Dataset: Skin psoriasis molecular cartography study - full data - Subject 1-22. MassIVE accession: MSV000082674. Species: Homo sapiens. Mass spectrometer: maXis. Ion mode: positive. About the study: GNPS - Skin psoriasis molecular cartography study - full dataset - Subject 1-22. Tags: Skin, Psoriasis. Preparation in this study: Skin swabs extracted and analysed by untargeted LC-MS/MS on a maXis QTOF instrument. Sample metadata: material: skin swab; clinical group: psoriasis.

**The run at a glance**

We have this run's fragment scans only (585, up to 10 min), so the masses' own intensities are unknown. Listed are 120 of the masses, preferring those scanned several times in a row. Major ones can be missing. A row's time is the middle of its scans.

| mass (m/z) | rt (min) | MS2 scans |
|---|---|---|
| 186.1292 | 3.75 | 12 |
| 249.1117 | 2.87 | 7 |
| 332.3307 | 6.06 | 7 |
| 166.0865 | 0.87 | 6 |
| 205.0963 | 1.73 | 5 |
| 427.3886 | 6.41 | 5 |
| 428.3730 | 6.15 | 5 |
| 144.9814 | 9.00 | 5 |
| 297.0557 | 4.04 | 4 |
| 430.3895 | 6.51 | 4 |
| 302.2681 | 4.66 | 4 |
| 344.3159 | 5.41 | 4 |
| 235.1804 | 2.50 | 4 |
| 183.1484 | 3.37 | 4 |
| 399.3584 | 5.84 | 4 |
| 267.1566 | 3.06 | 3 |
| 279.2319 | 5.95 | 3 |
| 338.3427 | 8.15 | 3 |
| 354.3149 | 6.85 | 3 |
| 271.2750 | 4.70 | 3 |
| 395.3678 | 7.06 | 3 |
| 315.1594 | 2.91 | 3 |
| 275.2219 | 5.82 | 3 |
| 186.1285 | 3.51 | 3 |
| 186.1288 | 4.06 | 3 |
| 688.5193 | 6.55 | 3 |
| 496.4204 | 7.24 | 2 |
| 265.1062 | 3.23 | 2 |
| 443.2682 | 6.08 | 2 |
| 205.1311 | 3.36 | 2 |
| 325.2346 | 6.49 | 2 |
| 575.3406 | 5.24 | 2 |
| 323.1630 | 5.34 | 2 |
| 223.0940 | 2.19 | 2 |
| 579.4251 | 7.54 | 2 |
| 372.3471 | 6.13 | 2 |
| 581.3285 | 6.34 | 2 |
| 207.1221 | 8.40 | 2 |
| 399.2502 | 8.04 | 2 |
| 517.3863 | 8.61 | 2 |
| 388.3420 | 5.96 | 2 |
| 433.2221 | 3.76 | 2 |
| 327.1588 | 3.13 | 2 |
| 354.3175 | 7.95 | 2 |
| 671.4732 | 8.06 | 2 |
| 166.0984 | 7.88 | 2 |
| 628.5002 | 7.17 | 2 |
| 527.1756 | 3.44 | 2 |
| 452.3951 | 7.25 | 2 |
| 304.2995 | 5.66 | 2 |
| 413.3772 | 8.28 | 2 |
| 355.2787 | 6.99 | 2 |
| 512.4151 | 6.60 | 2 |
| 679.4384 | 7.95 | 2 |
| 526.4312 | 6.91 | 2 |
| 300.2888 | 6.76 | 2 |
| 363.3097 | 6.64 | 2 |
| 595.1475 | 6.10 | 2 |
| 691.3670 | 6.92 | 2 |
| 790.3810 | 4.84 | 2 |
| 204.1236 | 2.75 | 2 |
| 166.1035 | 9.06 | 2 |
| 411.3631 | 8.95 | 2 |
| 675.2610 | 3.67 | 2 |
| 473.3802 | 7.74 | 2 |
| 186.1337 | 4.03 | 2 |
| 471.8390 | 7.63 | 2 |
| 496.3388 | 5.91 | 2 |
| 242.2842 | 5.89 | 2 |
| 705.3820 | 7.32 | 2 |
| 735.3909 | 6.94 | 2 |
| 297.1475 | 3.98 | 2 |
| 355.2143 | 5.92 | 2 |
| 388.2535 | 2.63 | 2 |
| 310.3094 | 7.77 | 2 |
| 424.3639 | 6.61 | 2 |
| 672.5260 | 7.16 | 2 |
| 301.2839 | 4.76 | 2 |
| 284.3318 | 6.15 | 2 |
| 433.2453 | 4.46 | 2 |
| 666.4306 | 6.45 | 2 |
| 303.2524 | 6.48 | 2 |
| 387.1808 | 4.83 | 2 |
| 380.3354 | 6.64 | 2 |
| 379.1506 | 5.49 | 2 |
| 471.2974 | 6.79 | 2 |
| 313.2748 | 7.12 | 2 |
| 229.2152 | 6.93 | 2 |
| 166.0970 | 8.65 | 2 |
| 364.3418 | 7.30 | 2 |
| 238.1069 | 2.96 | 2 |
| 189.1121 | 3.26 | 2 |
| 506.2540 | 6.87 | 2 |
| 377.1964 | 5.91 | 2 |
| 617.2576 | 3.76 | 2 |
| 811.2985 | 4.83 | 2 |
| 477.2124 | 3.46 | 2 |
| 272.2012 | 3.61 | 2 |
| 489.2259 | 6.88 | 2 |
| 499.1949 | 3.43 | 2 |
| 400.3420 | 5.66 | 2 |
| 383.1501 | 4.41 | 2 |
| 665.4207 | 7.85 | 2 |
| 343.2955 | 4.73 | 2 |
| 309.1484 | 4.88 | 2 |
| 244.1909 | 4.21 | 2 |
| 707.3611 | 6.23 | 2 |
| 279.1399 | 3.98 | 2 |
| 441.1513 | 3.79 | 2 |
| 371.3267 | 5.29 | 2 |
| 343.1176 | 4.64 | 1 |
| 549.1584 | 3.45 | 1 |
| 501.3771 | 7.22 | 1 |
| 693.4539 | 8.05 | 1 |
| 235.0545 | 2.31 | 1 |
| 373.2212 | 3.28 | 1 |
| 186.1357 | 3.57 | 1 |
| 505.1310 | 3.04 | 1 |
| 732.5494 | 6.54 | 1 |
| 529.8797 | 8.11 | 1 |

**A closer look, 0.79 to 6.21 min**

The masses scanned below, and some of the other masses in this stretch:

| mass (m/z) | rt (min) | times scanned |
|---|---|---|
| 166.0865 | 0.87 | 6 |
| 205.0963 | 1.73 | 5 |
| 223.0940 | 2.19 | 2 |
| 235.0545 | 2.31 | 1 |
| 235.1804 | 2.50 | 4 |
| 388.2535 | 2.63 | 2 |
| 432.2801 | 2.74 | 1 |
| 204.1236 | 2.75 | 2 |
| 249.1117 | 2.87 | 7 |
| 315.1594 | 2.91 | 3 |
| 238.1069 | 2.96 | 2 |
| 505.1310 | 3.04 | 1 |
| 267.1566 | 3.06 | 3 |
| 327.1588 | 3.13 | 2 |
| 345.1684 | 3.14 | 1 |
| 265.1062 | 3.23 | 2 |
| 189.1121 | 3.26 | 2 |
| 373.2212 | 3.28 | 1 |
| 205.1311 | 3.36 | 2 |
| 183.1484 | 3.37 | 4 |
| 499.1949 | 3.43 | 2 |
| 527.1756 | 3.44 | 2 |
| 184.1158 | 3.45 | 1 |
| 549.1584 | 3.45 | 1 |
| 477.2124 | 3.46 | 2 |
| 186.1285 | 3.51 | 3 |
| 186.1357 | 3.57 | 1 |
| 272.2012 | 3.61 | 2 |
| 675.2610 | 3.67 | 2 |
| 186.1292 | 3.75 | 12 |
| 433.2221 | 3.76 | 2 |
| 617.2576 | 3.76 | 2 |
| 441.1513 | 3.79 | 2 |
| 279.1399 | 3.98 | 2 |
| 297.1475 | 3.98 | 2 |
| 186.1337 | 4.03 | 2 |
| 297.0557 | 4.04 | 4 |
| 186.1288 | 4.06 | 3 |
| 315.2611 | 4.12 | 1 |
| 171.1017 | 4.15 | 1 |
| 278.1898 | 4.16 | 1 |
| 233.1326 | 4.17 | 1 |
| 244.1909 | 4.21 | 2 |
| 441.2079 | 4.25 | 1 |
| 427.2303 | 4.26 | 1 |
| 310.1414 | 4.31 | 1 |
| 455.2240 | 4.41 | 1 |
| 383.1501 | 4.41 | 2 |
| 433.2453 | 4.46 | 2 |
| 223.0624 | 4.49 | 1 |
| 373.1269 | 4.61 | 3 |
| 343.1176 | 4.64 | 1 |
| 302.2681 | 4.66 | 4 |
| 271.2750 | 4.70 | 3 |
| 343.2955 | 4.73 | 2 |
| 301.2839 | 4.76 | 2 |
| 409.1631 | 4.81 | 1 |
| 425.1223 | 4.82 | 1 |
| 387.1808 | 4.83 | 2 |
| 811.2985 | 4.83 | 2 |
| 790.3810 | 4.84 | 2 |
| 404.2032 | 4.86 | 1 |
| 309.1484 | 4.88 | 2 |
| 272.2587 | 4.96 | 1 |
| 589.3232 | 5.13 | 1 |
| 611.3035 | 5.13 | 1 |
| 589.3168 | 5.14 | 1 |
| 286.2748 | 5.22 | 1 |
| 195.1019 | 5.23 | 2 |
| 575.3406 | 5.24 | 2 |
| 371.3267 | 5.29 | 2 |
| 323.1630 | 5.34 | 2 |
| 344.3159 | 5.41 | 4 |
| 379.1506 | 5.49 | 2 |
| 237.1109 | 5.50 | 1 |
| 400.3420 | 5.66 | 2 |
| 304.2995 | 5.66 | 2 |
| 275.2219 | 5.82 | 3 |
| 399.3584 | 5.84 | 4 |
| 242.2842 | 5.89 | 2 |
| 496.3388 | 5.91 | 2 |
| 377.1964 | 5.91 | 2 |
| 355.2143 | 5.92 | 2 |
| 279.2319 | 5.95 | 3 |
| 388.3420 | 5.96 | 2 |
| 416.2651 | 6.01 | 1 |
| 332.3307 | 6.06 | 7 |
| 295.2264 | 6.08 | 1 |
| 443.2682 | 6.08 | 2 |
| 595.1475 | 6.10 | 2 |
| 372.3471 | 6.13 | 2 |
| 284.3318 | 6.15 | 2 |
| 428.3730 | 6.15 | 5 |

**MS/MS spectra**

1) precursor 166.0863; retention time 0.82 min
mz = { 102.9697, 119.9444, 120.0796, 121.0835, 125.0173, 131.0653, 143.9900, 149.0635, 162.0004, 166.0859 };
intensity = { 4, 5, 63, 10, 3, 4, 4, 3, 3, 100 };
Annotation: Composition C9H12NO2+; not identified further. Confidence 1.00.
Peak assignments: 166.0859 = precursor; 120.0796 = C8H10N+ (CH2O2 lost)

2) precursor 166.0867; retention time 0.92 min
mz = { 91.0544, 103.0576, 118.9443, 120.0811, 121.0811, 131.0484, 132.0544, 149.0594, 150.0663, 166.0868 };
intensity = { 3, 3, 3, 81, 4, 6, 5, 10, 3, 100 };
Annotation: [M+H]+ of C9H11NO2: Phenylalanine, NC(Cc1ccccc1)C(=O)O. Confidence 0.91.
Peak assignments: 166.0868 = precursor; 149.0594 = C9H9O2+ (NH3 lost); 131.0484 = C9H7O+ (H2O + NH3 lost); 120.0811 = C8H10N+ phenylalanine immonium
Candidates for C9H11NO2 [M+H]+, with the chance of each: Phenylalanine, NC(Cc1ccccc1)C(=O)O: 0.91; something else: 0.09

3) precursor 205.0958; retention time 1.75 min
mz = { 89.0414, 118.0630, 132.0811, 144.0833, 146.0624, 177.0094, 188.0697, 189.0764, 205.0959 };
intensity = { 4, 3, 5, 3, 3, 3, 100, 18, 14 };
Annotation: [M+H]+ of C11H12N2O2: Tryptophan, NC(Cc1c[nH]c2ccccc12)C(=O)O. Confidence 0.91.
Peak assignments: 205.0959 = precursor; 188.0697 = C11H10NO2+ (NH3 lost); 132.0811 = C9H10N+ (*Cc1c[nH]c2ccccc12)
Candidates for C11H12N2O2 [M+H]+, with the chance of each: Tryptophan, NC(Cc1c[nH]c2ccccc12)C(=O)O: 0.91; something else: 0.09

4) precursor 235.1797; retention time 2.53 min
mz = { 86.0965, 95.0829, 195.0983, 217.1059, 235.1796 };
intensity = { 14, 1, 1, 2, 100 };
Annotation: Ion C14H23N2O+, likely [M+H]+ of C14H22N2O; structure open. Confidence 0.95.
Peak assignments: 235.1796 = precursor; 86.0965 = C5H12N+ (C9H11NO lost)

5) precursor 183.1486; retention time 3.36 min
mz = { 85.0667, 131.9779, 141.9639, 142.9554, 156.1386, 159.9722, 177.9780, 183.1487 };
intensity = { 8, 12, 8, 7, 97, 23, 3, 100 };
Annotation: Ion C10H19N2O+, likely [M+H]+ of C10H18N2O; structure open. Confidence 0.91.
Peak assignments: 183.1487 = precursor; 156.1386 = C9H18NO+ (HCN lost)

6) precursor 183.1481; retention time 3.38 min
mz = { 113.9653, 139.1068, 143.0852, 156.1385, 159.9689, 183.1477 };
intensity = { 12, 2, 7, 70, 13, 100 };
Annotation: Ion C10H19N2O+, likely [M+H]+ of C10H18N2O; structure open. Confidence 0.97.
Peak assignments: 183.1477 = precursor; 156.1385 = C9H18NO+ (HCN lost)

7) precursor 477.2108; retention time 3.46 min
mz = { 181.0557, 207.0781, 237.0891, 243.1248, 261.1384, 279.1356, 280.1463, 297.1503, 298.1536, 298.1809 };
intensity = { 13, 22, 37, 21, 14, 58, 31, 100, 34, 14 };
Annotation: Composition C25H33O9+; not identified further. Confidence 0.93.
Peak assignments: 297.1503 = C19H21O3+ (C6H12O6 lost); 280.1463 = C19H20O2+•; 279.1356 = C19H19O2+ (C6H14O7 lost); 237.0891 = C16H13O2+

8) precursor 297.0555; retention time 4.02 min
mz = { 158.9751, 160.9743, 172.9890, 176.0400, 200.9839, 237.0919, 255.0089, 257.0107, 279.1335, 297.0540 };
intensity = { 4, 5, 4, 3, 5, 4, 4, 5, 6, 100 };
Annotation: Composition C14H15Cl2N2O+; not identified further.

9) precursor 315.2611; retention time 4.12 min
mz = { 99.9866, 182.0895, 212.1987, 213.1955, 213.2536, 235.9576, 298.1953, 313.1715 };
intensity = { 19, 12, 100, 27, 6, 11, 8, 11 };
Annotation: Best ion formula, uncertain: C17H35N2O3+. A better scan would help confirm this. Some main peaks are unassigned, so the spectrum may be mixed.

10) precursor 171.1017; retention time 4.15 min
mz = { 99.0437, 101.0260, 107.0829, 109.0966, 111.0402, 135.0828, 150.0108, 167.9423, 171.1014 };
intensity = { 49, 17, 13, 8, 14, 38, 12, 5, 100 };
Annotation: Composition C9H15O3+; not identified further. A better scan would help confirm this.

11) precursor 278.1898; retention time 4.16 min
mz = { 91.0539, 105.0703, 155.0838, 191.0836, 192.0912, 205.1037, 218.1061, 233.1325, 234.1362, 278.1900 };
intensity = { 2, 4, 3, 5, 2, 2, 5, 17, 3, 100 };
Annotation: Composition C20H24N+; not identified further. A better scan would help confirm this. Confidence 0.97.
Peak assignments: 278.1900 = precursor; 233.1325 = C18H17+ (C2H7N lost); 105.0703 = C8H9+ (C12H15N lost); 91.0539 = C7H7+ (C13H17N lost)

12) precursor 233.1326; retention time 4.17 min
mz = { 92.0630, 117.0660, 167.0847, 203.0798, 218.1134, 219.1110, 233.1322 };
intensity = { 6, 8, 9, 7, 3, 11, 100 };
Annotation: Best ion formula, uncertain: C18H17+. A better scan would help confirm this.

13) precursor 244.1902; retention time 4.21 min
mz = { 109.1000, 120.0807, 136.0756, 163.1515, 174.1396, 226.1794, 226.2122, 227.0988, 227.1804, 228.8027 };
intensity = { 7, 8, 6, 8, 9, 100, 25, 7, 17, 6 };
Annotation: [M+H]+ of C13H25NO3; a weak lead is N-Undecanoylglycine, CCCCCCCCCCC(=O)NCC(=O)O or something close to it. Confidence 0.56.
Peak assignments: 226.1794 = C13H24NO2+ (H2O lost); 120.0807 = C8H10N+; 109.1000 = C8H13+ (C5H13NO3 lost)

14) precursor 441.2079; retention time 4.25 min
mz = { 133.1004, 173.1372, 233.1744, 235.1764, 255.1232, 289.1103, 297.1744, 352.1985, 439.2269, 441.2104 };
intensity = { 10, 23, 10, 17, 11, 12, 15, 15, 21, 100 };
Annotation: Best ion formula, uncertain: C20H34NaO9+. Another ion of the same compound would help confirm this.

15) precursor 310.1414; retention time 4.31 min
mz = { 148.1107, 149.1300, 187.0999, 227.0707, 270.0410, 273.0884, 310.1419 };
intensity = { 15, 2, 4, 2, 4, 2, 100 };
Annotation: Ion C17H21NNaO3+, likely [M+Na]+ of C17H21NO3; structure open. Confidence 0.74. Likely class: Benzene and substituted derivatives.
Peak assignments: 310.1419 = precursor; 227.0707 = C14H11O3+; 187.0999 = C12H13NO+•

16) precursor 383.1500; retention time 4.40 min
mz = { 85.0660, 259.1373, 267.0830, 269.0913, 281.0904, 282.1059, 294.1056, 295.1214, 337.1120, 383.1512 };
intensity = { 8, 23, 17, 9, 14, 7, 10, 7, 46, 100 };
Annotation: Composition C22H24ClN2O2+; not identified further. A better scan would help confirm this.

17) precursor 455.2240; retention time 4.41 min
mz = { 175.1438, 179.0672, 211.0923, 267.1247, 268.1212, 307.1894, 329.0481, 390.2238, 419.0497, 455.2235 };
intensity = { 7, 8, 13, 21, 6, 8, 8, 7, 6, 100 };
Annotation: Best ion formula, uncertain: C21H36NaO9+. Another ion of the same compound would help confirm this.

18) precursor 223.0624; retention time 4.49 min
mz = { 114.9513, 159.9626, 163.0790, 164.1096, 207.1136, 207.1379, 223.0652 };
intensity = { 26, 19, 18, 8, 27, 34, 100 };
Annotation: Reads as metal adduct ion. A better scan would help confirm this. Confidence 0.67.

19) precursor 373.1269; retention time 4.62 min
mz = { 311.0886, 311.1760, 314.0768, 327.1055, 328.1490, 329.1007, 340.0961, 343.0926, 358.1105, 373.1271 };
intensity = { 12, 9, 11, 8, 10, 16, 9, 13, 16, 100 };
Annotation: Best ion formula, uncertain: C20H21O7+.

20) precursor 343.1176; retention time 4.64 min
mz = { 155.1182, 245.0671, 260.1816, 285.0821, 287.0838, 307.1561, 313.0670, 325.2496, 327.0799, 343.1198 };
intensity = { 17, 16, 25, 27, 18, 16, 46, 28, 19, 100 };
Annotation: Ion C19H19O6+, likely [M+H]+ of C19H18O6; structure open. Some main peaks are unassigned, so the spectrum may be mixed.

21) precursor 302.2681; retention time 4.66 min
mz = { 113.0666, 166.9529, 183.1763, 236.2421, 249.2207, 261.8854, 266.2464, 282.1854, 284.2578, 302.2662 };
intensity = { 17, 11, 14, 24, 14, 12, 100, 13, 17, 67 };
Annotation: Best ion formula, uncertain: C17H36NO3+.

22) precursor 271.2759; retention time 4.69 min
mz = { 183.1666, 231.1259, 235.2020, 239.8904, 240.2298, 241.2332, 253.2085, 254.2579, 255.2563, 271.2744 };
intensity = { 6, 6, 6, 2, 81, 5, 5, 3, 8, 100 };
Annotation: Best ion formula, uncertain: C16H35N2O+. A better scan would help confirm this.

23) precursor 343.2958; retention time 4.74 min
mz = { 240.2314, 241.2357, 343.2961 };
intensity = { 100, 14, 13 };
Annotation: Composition C19H39N2O3+; not identified further. Confidence 1.00.
Peak assignments: 343.2961 = precursor; 240.2314 = C15H30NO+ (C4H9NO2 lost)

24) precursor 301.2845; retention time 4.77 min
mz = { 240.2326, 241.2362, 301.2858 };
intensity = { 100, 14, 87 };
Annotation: [M+H]+ of C17H36N2O2; a weak lead is lauramidopropyl dimethylamine oxide, CCCCCCCCCCCC(=O)NCCC[N+](C)(C)[O-] or something close to it. Confidence 0.65.
Peak assignments: 301.2858 = precursor; 240.2326 = C15H30NO+ (C2H7NO lost)

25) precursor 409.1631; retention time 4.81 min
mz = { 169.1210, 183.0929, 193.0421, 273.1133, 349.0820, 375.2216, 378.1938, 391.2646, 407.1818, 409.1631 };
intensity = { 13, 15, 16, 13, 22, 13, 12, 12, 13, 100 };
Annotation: Best ion formula, uncertain: C22H26NaO6+. Another ion of the same compound would help confirm this.

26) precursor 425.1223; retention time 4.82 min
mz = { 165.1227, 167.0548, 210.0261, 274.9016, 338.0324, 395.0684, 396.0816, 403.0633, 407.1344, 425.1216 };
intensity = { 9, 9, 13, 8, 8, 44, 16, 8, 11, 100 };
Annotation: Composition C21H22NaO8+; not identified further. A better scan would help confirm this.

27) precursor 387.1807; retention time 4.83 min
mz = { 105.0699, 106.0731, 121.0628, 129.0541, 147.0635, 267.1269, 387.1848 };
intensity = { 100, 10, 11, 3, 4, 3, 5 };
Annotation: Ion C22H27O6+, likely [M+H]+ of C22H26O6; structure open. A better scan would help confirm this. Confidence 0.77.
Peak assignments: 105.0699 = C8H9+
Candidates for C22H26O6 [M+H]+, with the chance of each: Cc1ccc(C2OC3COC(c4ccc(C)cc4)OC3C(C(O)CO)O2)cc1: 0.42; Cc1ccccc1C1OC2COC(c3ccccc3C)OC2C(C(O)CO)O1: 0.06; Cc1ccc(C2OCC(C3OC(c4ccc(C)cc4)OC3C(O)CO)O2)cc1: 0.03; Cc1ccc(C2OCC(C(O)C(O)C3COC(c4ccc(C)cc4)O3)O2)cc1: 0.03; something else: 0.46

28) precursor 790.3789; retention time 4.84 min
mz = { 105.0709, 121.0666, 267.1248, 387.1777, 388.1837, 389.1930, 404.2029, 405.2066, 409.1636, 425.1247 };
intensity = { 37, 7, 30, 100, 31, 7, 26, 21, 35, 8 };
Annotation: Comes out with scan 27, and together they fit one molecule, C22H26O6, as [M+H]+ there and [2M+NH4]+ here. The ion is then C44H56NO12+.
Peak assignments: 425.1247 = C23H21O8+; 409.1636 = C24H25O6+; 405.2066 = C26H29O4+; 404.2029 = C29H26NO+; 389.1930 = C22H29O6+; 387.1777 = C22H27O6+; 267.1248 = C17H17NO2+•; 105.0709 = C8H9+

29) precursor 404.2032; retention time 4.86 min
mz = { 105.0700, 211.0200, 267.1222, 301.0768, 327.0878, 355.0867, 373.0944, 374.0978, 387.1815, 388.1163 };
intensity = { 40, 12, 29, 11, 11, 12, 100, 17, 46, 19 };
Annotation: Best ion formula, uncertain: C22H30NO6+. A better scan would help confirm this.

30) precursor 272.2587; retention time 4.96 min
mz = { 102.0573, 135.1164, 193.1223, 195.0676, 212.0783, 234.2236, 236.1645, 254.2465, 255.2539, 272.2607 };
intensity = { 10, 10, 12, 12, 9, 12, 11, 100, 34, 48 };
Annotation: Ion C16H34NO2+, likely [M+H]+ of C16H33NO2; structure open. A better scan would help confirm this. Confidence 0.80.
Peak assignments: 272.2607 = precursor; 254.2465 = C16H32NO+ (H2O lost); 135.1164 = C10H15+
Candidates for C16H33NO2 [M+H]+, with the chance of each: 3-dehydrohexadecasphinganine, CCCCCCCCCCCCCC(=O)C(N)CO: 0.10; something else: 0.90

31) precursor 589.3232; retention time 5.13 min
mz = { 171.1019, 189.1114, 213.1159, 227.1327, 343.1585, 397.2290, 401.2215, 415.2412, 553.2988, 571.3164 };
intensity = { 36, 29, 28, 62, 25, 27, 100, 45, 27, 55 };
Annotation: Composition C29H49O12+; not identified further. A better scan would help confirm this. Some main peaks are unassigned, so the spectrum may be mixed.

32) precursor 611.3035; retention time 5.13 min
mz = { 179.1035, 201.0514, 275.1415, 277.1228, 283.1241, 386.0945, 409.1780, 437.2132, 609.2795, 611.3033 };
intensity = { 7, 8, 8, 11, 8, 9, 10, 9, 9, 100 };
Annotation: Best ion formula, uncertain: C29H48NaO12+. A better scan would help confirm this.

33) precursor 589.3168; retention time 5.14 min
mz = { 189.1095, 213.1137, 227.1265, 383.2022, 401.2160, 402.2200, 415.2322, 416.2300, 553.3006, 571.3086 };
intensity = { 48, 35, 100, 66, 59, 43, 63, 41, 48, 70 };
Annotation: Best ion formula, uncertain: C29H49O12+. A better scan would help confirm this. Some main peaks are unassigned, so the spectrum may be mixed.

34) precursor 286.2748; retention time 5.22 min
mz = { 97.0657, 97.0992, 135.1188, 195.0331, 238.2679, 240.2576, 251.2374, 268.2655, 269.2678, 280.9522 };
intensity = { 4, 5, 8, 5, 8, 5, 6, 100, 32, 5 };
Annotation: Composition C17H36NO2+; not identified further. A better scan would help confirm this.

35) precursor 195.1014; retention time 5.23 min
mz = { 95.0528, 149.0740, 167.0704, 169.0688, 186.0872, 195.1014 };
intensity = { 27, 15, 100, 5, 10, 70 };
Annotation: Ion C11H15O3+, likely [M+H]+ of C11H14O3; structure open. Confidence 0.91.
Peak assignments: 195.1014 = precursor; 167.0704 = C9H11O3+ (C2H4 lost)
Candidates for C11H14O3 [M+H]+, with the chance of each: ethyl 3-oxobicyclo[2.2.2]oct-4-ene-2-carboxylate, CCOC(=O)C1C(=O)C2=CCC1CC2: 0.15; ethyl 3-oxobicyclo[2.2.2]oct-5-ene-2-carboxylate, CCOC(=O)C1C(=O)C2C=CC1CC2: 0.06; 3-ethoxy-5-ethylbenzoic acid, CCOc1cc(CC)cc(C(=O)O)c1: 0.03; something else: 0.76

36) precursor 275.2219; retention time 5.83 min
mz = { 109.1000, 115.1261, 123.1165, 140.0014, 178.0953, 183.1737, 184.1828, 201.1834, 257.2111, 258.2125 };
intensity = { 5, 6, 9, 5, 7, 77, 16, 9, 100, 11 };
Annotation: Lipid MG 12:0 (C15H30O4, [M+H]+); chains and positions are not fixed. Confidence 0.90.
Peak assignments: 257.2111 = C15H29O3+ (H2O lost); 201.1834 = C12H25O2+ (C3H6O2 lost); 183.1737 = C12H23O+ (C3H8O3 lost); 123.1165 = C9H15+; 109.1000 = C8H13+

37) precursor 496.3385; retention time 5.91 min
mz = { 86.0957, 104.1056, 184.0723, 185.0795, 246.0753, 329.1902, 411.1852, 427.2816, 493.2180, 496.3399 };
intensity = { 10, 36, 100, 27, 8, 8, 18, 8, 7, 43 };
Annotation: Level 3: LPC 16:0 | C24H50NO7P | [M+H]+. The spectrum gives chain length, not branching or attachment site.
Peak assignments: 496.3399 = precursor; 427.2816 = C20H44O7P+ (C4H7N lost); 185.0795 = C9H13O4+; 184.0723 = C5H15NO4P+; 86.0957 = C5H12N+

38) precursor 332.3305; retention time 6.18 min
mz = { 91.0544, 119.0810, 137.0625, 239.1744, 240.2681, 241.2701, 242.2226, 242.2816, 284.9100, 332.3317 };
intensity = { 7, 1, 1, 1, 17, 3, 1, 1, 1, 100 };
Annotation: [M]+ of C23H42N: Benzyl-dimethyl-tetradecylammonium, CCCCCCCCCCCCCC[N+](C)(C)Cc1ccccc1, or an isomer much like it. Confidence 0.96.
Peak assignments: 332.3317 = precursor; 240.2681 = C16H34N+ (C7H8 lost); 91.0544 = C7H7+

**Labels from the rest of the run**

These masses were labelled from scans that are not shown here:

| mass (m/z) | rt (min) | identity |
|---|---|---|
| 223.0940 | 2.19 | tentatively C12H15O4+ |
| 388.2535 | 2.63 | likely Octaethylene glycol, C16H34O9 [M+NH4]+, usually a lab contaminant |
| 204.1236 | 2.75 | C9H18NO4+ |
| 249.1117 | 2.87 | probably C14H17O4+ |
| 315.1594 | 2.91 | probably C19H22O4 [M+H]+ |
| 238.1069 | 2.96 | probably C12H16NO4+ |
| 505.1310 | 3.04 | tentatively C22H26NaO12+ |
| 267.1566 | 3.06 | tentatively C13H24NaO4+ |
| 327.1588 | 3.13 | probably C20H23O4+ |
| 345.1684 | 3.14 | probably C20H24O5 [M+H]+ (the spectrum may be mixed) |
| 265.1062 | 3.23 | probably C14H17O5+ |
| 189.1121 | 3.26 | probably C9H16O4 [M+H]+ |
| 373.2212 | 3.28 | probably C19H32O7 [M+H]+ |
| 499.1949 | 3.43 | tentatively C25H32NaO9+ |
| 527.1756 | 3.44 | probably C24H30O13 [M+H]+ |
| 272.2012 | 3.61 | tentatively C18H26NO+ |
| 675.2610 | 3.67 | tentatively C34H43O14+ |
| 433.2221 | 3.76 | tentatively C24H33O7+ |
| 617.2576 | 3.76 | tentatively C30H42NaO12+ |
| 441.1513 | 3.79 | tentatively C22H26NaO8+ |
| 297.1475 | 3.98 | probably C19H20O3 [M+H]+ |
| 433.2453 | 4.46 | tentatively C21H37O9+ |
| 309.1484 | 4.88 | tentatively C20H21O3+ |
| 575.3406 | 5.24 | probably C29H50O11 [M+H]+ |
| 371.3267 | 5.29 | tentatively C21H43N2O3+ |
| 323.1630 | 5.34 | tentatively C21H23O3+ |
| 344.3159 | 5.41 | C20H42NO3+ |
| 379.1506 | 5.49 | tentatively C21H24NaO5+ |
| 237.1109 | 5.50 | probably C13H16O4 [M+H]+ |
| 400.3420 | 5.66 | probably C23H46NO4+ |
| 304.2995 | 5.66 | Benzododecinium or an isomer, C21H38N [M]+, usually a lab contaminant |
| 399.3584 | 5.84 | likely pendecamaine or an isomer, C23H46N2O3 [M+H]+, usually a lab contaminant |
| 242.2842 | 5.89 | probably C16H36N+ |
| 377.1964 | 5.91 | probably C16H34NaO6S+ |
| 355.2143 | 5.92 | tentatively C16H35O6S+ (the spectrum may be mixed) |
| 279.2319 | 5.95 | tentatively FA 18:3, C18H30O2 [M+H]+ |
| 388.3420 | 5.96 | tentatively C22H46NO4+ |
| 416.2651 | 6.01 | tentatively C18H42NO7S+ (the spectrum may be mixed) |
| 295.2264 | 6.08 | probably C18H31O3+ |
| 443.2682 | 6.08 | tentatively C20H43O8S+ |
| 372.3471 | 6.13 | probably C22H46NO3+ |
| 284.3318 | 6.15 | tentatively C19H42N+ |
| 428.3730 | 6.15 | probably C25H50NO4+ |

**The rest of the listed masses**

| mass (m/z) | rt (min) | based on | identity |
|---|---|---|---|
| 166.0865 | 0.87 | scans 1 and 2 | Phenylalanine, C9H11NO2 [M+H]+ |
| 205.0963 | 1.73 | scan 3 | Tryptophan, C11H12N2O2 [M+H]+ |
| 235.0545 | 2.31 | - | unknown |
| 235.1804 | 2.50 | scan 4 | probably C14H22N2O [M+H]+ |
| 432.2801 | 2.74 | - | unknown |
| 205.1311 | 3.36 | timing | probably [M+Na]+ of the molecule that gives 183.1484 (C10H18N2O) |
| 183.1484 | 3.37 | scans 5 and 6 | probably C10H18N2O [M+H]+ |
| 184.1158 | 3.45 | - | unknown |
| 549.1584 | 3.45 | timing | probably [M+Na]+ of the molecule that gives 527.1756 (C24H30O13) |
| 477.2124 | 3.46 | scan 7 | C25H33O9+ |
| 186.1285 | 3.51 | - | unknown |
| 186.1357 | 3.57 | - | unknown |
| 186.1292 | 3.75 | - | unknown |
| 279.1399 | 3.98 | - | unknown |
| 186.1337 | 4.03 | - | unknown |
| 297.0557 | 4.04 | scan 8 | probably C14H15Cl2N2O+ |
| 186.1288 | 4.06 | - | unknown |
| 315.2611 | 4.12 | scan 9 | tentatively C17H35N2O3+ (the spectrum may be mixed) |
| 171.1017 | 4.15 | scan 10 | probably C9H15O3+ |
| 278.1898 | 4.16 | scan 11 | probably C20H24N+ |
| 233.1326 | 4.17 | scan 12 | tentatively C18H17+ |
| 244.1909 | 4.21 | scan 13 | tentatively N-Undecanoylglycine or an isomer, C13H25NO3 [M+H]+ |
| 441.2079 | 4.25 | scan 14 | tentatively C20H34NaO9+ |
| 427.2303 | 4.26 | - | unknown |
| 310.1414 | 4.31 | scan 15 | probably C17H21NO3 [M+Na]+ |
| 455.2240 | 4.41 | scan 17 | tentatively C21H36NaO9+ |
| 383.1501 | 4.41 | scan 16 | probably C22H24ClN2O2+ |
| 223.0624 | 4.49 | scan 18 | probably a metal adduct ion |
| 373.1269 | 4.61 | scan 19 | tentatively C20H21O7+ |
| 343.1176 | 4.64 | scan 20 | probably C19H18O6 [M+H]+ (the spectrum may be mixed) |
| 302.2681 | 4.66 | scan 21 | tentatively C17H36NO3+ |
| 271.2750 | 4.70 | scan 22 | tentatively C16H35N2O+ |
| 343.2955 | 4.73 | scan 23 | C19H39N2O3+ |
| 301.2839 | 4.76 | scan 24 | tentatively lauramidopropyl dimethylamine oxide or an isomer, C17H36N2O2 [M+H]+, usually a lab contaminant |
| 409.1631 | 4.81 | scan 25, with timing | probably [M+Na]+ of the molecule that gives 387.1808 (C22H26O6) |
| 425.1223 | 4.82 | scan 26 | probably C21H22NaO8+ |
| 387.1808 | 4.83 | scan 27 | probably C22H26O6 [M+H]+ |
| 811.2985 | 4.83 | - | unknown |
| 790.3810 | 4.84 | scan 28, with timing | probably [2M+NH4]+ of the molecule that gives 387.1808 (C22H26O6) |
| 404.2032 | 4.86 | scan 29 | tentatively C22H30NO6+ |
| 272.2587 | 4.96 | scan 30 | probably C16H33NO2 [M+H]+ |
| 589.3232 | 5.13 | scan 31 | probably C29H49O12+ (the spectrum may be mixed) |
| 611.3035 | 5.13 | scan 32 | tentatively C29H48NaO12+ |
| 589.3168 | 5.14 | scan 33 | tentatively C29H49O12+ (the spectrum may be mixed) |
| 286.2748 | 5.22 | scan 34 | probably C17H36NO2+ |
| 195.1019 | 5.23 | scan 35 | probably C11H14O3 [M+H]+ |
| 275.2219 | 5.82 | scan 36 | MG 12:0, C15H30O4 [M+H]+ |
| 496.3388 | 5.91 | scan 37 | LPC 16:0, C24H50NO7P [M+H]+ |
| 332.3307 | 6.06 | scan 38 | Benzyl-dimethyl-tetradecylammonium or an isomer, C23H42N [M]+, usually a lab contaminant |
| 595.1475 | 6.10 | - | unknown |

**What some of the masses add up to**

- At 3.37 min, 2 masses probably come from one molecule, C10H18N2O: 183.1484 [M+H]+ and 205.1311 [M+Na]+.
- At 3.44 min, 2 masses probably come from one molecule, C24H30O13: 527.1756 [M+H]+ and 549.1584 [M+Na]+.
- At 4.83 min, 3 masses probably come from one molecule, C22H26O6: 387.1808 [M+H]+, 409.1631 [M+Na]+ and 790.3810 [2M+NH4]+.